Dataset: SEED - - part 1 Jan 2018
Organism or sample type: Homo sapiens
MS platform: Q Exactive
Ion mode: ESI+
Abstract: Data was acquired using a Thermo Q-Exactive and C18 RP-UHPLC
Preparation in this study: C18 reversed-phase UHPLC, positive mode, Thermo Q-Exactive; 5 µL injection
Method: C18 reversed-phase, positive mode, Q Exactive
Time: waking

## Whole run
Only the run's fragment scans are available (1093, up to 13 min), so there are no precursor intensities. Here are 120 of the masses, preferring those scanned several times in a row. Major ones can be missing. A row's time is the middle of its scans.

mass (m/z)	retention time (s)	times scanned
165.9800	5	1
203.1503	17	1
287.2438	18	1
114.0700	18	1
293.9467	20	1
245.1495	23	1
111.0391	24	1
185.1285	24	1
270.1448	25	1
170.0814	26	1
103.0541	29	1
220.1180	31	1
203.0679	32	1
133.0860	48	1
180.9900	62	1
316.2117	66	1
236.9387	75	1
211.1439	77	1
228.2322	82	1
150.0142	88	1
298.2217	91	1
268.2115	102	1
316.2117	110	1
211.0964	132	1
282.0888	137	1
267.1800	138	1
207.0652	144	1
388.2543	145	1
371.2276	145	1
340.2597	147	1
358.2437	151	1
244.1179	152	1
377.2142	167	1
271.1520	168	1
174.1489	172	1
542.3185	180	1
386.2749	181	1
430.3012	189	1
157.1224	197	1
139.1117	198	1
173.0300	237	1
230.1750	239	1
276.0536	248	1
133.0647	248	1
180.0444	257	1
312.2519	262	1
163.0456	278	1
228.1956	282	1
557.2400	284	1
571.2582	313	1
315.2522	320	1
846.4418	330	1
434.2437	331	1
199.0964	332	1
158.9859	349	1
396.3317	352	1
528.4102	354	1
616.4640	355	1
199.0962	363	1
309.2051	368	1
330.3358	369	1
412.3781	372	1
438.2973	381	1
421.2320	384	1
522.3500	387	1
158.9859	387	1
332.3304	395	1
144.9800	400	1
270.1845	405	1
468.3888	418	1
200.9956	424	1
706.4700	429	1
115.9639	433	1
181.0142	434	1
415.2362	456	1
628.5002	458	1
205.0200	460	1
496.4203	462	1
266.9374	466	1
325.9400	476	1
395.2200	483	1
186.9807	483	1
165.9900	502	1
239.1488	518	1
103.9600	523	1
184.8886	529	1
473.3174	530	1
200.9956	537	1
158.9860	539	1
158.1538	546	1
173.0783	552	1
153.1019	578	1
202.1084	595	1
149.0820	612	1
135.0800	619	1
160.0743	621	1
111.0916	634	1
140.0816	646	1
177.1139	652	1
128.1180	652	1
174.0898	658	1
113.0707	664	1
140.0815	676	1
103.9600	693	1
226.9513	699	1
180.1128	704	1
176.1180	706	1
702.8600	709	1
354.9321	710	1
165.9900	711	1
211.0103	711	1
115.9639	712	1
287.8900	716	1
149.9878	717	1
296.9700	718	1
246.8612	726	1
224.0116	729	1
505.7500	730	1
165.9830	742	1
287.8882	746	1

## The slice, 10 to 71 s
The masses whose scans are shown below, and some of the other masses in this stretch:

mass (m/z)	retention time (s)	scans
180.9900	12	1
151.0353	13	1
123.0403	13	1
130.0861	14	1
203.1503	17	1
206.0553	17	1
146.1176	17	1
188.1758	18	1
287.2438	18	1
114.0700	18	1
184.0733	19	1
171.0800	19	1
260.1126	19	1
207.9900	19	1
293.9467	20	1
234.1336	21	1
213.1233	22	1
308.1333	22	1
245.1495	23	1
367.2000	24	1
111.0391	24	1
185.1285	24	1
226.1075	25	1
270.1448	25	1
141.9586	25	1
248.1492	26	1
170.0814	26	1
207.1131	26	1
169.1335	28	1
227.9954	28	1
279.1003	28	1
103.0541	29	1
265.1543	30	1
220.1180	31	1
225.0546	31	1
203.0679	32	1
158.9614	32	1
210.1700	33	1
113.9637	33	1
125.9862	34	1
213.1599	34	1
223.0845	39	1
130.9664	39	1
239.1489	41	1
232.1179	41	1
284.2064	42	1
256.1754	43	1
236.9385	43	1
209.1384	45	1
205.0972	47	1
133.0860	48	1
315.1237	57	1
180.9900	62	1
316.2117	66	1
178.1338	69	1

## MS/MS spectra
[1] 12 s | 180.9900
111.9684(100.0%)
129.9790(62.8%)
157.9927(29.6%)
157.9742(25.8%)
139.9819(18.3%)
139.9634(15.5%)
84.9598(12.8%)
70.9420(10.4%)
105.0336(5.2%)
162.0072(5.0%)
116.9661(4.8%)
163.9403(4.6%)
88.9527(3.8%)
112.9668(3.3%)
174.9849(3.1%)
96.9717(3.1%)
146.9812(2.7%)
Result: Likely inorganic or metal-containing ion.

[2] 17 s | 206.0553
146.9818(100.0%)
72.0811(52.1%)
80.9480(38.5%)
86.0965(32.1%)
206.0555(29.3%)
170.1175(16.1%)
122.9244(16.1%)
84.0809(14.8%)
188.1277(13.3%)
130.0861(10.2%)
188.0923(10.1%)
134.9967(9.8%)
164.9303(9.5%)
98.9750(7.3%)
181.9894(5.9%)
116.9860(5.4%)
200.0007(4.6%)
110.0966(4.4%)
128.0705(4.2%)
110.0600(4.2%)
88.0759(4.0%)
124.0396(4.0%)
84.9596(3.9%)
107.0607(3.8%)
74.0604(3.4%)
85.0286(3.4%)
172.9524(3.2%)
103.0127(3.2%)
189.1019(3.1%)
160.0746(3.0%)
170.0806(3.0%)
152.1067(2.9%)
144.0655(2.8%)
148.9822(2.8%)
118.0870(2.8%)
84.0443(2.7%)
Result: Composition C5H14NNaO4P+; not identified further. This ion alone may not settle the call.
Assigned peaks:
  m/z 72.0811 C4H10N+
  m/z 84.0809 C5H10N+
  m/z 86.0965 C5H12N+
  m/z 88.0759 C4H10NO+
  m/z 146.9818 C2H5NaO4P+ (loss of C3H9N)
  m/z 206.0555 C5H14NNaO4P+ (precursor)

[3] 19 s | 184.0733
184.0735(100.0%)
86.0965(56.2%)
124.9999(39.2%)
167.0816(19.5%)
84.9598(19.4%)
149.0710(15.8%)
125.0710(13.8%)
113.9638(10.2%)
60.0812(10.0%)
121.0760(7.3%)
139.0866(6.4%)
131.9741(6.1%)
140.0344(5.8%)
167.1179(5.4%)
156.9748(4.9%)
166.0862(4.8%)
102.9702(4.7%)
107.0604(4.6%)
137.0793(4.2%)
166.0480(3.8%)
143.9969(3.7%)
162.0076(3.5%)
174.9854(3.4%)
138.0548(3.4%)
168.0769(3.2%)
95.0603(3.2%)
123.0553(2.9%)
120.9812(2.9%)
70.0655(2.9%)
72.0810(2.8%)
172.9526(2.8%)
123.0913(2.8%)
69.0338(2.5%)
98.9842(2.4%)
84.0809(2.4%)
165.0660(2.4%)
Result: Composition C5H15NO4P+; not identified further.
Assigned peaks:
  m/z 60.0812 C3H10N+
  m/z 69.0338 C4H5O+
  m/z 70.0655 C4H8N+
  m/z 72.0810 C4H10N+
  m/z 84.0809 C5H10N+
  m/z 86.0965 C5H12N+ (loss of H3PO4)
  m/z 98.9842 H4O4P+ (loss of C5H11N)
  m/z 124.9999 C2H6O4P+ (loss of C3H9N)
  m/z 184.0735 C5H15NO4P+ (precursor)

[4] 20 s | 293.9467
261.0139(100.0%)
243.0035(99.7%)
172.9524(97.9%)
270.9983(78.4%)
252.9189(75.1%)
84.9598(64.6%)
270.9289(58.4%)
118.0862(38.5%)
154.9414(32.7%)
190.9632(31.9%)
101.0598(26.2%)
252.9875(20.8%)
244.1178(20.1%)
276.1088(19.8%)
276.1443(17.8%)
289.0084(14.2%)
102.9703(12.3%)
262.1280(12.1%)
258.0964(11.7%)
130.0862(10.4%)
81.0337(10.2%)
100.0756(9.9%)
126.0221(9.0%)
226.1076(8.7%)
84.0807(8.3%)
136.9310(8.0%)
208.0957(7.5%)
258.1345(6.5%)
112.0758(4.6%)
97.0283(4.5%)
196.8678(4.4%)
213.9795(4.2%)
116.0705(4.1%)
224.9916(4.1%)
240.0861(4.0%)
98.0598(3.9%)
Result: By mass alone: 84.0807 C5H10N+, 81.0337 C5H5O+. No confident formula. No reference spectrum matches.

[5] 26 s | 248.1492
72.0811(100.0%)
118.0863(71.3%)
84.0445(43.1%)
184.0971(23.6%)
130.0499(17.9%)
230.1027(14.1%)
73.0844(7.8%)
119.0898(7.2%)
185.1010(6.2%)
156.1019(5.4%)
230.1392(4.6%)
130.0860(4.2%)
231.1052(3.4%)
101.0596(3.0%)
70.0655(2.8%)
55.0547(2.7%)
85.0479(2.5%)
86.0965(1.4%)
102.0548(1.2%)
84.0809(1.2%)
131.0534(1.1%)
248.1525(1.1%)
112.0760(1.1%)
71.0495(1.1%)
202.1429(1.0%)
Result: Likely formula C11H21NO5 ([M+H]+, ion C11H22NO5+). Class: Carboxylic acids and derivatives.
Assigned peaks:
  m/z 72.0811 C4H10N+
  m/z 84.0445 C4H6NO+
  m/z 118.0863 C5H12NO2+
  m/z 130.0499 C5H8NO3+
  m/z 130.0860 C6H12NO2+
  m/z 156.1019 C8H14NO2+ (loss of C3H8O3)
  m/z 184.0971 C9H14NO3+
  m/z 230.1392 C11H20NO4+ (loss of H2O)
Ranked candidates for C11H21NO5 [M+H]+:
  CC(C)C(NC(=O)C(O)C(C)(C)CO)C(=O)O (in silico), p=11%
  none of these, p=89%

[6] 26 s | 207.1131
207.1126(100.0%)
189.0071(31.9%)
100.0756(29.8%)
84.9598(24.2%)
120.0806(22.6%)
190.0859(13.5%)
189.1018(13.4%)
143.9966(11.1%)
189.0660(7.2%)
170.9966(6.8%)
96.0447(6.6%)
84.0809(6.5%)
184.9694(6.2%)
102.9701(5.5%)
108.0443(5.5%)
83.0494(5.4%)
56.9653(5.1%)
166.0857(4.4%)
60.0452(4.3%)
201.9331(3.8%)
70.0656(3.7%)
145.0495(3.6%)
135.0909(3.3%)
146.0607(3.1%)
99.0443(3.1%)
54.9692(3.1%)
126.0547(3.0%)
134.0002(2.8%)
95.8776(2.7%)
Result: Likely formula C11H14N2O2 ([M+H]+, ion C11H15N2O2+).
Assigned peaks:
  m/z 60.0452 C2H6NO+
  m/z 70.0656 C4H8N+
  m/z 83.0494 C5H7O+
  m/z 84.0809 C5H10N+
  m/z 96.0447 C5H6NO+
  m/z 99.0443 C5H7O2+
  m/z 100.0756 C5H10NO+
  m/z 108.0443 C6H6NO+ (loss of C5H9NO)
  m/z 120.0806 C8H10N+ (loss of C3H5NO2)
  m/z 126.0547 C6H8NO2+ (loss of C5H7N)
  m/z 135.0909 C8H11N2+ (loss of C3H4O2)
  m/z 146.0607 C9H8NO+ (loss of C2H7NO)
  m/z 166.0857 C9H12NO2+ (loss of C2H3N)
  m/z 189.1018 C11H13N2O+ (loss of H2O)
  m/z 190.0859 C11H12NO2+ (loss of NH3)
  m/z 207.1126 C11H15N2O2+ (precursor)

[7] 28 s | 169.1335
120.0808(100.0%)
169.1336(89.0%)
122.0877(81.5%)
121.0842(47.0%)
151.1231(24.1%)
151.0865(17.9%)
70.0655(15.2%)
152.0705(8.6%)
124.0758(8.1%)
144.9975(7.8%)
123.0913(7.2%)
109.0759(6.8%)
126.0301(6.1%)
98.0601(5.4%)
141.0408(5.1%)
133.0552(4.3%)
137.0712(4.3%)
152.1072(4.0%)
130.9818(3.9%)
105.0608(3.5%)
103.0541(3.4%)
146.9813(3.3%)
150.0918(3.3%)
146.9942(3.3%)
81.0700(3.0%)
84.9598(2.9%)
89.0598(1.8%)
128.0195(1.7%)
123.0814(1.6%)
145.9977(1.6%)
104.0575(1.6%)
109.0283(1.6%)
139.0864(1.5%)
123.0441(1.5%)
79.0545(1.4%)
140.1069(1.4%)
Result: Likely formula C9H16N2O ([M+H]+, ion C9H17N2O+).

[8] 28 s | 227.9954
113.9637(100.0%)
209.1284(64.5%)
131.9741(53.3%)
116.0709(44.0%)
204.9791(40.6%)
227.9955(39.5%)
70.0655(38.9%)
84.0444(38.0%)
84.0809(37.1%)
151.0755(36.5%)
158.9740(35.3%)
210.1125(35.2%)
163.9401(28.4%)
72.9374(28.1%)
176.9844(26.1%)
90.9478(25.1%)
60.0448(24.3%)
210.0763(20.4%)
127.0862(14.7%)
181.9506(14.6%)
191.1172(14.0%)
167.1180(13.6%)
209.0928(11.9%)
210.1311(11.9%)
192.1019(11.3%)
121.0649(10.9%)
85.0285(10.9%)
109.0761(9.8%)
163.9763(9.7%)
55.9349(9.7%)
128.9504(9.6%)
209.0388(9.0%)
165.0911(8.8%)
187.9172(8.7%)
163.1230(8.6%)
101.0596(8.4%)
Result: Reads as iron adduct ion (FeC7H10NO4+).

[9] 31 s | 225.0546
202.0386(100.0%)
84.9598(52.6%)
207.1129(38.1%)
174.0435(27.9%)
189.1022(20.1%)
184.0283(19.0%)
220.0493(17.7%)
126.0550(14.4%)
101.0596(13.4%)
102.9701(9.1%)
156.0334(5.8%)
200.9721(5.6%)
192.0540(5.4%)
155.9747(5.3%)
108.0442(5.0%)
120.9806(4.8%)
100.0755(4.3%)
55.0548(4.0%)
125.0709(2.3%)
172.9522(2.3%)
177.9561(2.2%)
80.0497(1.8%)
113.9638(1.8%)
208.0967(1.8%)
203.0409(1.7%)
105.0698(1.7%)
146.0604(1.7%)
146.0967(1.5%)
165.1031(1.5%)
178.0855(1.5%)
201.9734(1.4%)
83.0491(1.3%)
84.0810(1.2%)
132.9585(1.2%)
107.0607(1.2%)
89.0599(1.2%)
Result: Reads as calcium adduct ion (CaC8H13N2O3+).

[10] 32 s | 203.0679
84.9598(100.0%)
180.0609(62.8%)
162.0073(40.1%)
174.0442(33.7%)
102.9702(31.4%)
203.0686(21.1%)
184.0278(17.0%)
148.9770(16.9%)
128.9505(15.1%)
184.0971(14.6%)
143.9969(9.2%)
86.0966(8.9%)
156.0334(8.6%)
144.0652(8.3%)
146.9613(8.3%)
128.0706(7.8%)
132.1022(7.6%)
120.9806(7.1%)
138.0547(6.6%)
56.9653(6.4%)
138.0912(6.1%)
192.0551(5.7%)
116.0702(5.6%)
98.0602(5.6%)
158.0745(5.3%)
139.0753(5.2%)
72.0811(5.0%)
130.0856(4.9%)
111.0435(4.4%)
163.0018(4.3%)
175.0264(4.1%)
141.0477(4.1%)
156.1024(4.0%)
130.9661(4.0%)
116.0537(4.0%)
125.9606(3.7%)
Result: Tentative composition C7H16KO4+. This ion alone may not settle the call. Some main peaks are unassigned, so the spectrum may be mixed.

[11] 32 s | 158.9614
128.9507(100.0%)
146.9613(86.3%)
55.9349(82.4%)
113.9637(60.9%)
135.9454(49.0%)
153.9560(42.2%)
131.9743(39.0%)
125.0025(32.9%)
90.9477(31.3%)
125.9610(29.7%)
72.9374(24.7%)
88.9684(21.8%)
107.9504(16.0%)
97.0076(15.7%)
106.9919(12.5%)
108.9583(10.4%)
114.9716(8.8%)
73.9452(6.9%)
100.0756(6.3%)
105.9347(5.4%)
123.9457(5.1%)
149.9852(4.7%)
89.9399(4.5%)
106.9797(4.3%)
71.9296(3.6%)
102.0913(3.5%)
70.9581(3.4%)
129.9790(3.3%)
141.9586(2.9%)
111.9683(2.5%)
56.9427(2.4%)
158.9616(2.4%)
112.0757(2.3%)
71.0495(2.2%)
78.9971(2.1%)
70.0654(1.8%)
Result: Likely salt cluster ion.

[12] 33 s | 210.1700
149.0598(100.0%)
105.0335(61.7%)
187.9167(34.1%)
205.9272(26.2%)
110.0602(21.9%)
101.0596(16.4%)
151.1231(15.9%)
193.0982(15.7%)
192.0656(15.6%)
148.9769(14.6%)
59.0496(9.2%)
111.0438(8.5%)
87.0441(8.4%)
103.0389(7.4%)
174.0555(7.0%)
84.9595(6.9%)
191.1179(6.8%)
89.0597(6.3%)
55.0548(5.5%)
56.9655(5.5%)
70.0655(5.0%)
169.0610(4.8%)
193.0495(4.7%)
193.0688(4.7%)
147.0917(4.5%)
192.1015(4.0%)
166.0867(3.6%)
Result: Tentative composition C9H24NO4+. The call may need more than this one scan. Some main peaks are unassigned, so the spectrum may be mixed.

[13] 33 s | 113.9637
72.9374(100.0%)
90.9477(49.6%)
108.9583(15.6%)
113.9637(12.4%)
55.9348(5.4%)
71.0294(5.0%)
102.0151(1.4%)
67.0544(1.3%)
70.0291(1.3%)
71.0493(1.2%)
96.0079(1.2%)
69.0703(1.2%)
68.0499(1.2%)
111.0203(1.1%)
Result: Reads as iron adduct ion (FeC2H4NO+).

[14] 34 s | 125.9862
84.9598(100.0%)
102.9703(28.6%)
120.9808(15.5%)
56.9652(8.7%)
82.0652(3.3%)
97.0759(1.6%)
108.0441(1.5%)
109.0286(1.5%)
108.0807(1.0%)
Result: Reads as calcium adduct ion (CaC3H4NO2+).

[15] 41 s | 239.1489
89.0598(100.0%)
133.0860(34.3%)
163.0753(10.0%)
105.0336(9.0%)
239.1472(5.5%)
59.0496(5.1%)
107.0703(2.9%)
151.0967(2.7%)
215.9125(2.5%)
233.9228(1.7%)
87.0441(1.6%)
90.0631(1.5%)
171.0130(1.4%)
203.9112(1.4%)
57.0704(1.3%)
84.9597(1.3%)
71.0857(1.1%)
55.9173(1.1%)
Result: Composition C10H23O6+; not identified further. Class: Organooxygen compounds. May be an in-source fragment.
Assigned peaks:
  m/z 59.0496 C3H7O+
  m/z 89.0598 C4H9O2+
  m/z 105.0336 C7H5O+
  m/z 133.0860 C6H13O3+
  m/z 239.1472 C10H23O6+ (precursor)

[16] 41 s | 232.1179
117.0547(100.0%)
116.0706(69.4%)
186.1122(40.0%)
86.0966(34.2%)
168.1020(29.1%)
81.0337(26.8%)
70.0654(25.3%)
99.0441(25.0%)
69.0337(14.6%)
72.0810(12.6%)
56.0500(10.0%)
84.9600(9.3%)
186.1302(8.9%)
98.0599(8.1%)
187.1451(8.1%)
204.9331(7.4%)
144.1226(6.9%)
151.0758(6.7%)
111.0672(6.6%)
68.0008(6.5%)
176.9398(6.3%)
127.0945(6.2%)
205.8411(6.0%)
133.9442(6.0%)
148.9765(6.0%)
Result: Likely formula C10H17NO5 ([M+H]+, ion C10H18NO5+). Class: Carboxylic acids and derivatives.
Assigned peaks:
  m/z 56.0500 C3H6N+
  m/z 69.0337 C4H5O+
  m/z 70.0654 C4H8N+
  m/z 72.0810 C4H10N+
  m/z 81.0337 C5H5O+
  m/z 86.0966 C5H12N+
  m/z 98.0599 C5H8NO+
  m/z 99.0441 C5H7O2+
  m/z 116.0706 C5H10NO2+
  m/z 117.0547 C5H9O3+
  m/z 151.0758 C9H11O2+
  m/z 168.1020 C9H14NO2+ (loss of CH2O2 + H2O)
  m/z 186.1122 C9H16NO3+ (loss of CH2O2)

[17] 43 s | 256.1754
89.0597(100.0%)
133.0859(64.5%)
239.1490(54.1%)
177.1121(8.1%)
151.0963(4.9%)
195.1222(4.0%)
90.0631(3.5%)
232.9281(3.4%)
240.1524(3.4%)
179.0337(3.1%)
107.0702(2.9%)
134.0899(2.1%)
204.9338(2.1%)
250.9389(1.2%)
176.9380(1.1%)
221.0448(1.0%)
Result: Likely pentaethylene glycol, OCCOCCOCCOCCOCCO or a close isomer (C10H22O6, [M+NH4]+). Class: Organooxygen compounds.
Assigned peaks:
  m/z 89.0597 C4H9O2+
  m/z 133.0859 C6H13O3+
  m/z 151.0963 C6H15O4+
  m/z 177.1121 C8H17O4+
  m/z 239.1490 C10H23O6+ (loss of NH3)
Ranked candidates for C10H22O6 [M+NH4]+:
  pentaethylene glycol, OCCOCCOCCOCCOCCO, p=46%
  none of these, p=54%

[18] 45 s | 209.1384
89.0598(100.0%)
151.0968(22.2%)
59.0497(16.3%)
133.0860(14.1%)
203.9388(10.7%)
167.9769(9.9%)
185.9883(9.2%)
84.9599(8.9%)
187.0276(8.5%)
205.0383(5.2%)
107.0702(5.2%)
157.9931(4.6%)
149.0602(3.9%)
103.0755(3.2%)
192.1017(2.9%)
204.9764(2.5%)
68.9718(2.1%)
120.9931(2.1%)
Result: Likely formula C9H20O5 ([M+H]+, ion C9H21O5+). Class: Organooxygen compounds. This scan alone may not settle the call.
Assigned peaks:
  m/z 59.0497 C3H7O+
  m/z 89.0598 C4H9O2+
  m/z 107.0702 C4H11O3+
  m/z 133.0860 C6H13O3+ (loss of C3H8O2)
  m/z 151.0968 C6H15O4+ (loss of C3H6O)
Ranked candidates for C9H20O5 [M+H]+:
  COCCOCCOCCOCCO, p=10%
  2-[2-[2-(2-hydroxyethoxy)ethoxy]ethoxy]propan-1-ol, CC(CO)OCCOCCOCCO (in silico), p=6%
  3-[2-[2-(2-hydroxyethoxy)ethoxy]ethoxy]propan-1-ol, OCCCOCCOCCOCCO (in silico), p=4%
  none of these, p=80%

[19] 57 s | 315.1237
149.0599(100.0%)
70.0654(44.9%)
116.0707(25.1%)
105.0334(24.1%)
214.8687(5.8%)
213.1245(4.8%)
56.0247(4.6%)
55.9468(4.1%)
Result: By mass alone: 116.0707 C5H10NO2+, 70.0654 C4H8N+. No confident formula. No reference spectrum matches.

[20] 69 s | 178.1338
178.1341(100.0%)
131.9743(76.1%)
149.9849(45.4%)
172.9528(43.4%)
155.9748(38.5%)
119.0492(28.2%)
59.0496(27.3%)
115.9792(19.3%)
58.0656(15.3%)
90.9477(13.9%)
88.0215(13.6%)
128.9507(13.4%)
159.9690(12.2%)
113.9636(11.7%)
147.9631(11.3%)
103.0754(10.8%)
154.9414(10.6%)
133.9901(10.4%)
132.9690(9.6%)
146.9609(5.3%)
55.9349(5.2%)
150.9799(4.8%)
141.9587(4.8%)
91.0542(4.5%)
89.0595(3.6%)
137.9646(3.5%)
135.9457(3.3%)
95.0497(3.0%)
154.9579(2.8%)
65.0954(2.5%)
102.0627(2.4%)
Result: Tentative composition C10H16N3+. The call may need more than this one scan. Some main peaks are unassigned, so the spectrum may be mixed.

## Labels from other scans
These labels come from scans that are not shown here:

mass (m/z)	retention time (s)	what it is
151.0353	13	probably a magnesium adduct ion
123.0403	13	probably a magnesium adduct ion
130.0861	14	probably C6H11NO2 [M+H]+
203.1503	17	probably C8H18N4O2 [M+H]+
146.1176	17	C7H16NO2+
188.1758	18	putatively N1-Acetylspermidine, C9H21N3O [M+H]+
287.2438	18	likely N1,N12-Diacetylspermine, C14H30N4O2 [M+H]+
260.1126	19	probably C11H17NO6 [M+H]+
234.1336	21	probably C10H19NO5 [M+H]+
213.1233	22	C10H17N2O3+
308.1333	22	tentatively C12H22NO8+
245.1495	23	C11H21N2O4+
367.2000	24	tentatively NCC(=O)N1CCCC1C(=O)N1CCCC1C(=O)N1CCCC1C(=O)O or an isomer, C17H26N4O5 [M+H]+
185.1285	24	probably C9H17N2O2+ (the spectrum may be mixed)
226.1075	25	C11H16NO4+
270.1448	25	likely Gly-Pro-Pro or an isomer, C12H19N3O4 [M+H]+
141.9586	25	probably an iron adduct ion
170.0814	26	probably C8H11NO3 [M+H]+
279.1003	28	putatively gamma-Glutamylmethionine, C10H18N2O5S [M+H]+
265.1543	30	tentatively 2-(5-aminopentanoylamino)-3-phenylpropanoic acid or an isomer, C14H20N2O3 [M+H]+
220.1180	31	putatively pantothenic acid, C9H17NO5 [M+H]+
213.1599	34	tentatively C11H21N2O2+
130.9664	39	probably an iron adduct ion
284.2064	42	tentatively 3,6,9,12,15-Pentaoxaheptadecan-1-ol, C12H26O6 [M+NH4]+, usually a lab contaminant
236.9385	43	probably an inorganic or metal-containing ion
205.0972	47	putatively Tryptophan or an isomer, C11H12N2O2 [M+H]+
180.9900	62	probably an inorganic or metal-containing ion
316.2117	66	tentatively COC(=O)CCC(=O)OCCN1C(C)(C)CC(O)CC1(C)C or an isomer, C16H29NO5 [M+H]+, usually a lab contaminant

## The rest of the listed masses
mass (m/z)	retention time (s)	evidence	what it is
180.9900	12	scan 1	probably an inorganic or metal-containing ion
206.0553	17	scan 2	probably C5H14NNaO4P+
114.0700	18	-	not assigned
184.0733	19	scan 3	C5H15NO4P+
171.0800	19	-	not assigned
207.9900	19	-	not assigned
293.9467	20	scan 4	not assigned
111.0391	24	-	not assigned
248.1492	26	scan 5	probably C11H21NO5 [M+H]+
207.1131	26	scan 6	probably C11H14N2O2 [M+H]+
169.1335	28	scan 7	probably C9H16N2O [M+H]+
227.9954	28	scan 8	probably an iron adduct ion
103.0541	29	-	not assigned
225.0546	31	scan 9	probably a calcium adduct ion
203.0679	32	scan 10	tentatively C7H16KO4+ (the spectrum may be mixed)
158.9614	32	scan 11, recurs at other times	probably a salt cluster ion (perhaps background, or a peak's tail)
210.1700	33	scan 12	tentatively C9H24NO4+ (the spectrum may be mixed)
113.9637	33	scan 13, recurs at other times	probably an iron adduct ion (perhaps background, or a peak's tail)
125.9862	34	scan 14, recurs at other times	probably a calcium adduct ion (perhaps background, or a peak's tail)
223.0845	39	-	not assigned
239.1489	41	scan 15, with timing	probably [M+H]+ of the molecule that gives 256.1754 (likely pentaethylene glycol or an isomer), usually a lab contaminant
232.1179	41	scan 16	probably C10H17NO5 [M+H]+
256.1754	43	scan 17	likely pentaethylene glycol or an isomer, C10H22O6 [M+NH4]+, usually a lab contaminant
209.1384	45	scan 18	probably C9H20O5 [M+H]+
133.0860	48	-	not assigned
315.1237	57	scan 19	not assigned
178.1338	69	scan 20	tentatively C10H16N3+ (the spectrum may be mixed)

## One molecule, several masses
- At 43 s, 2 masses probably come from one molecule, likely pentaethylene glycol or an isomer (C10H22O6), usually a lab contaminant: 256.1754 [M+NH4]+ and 239.1489 [M+H]+.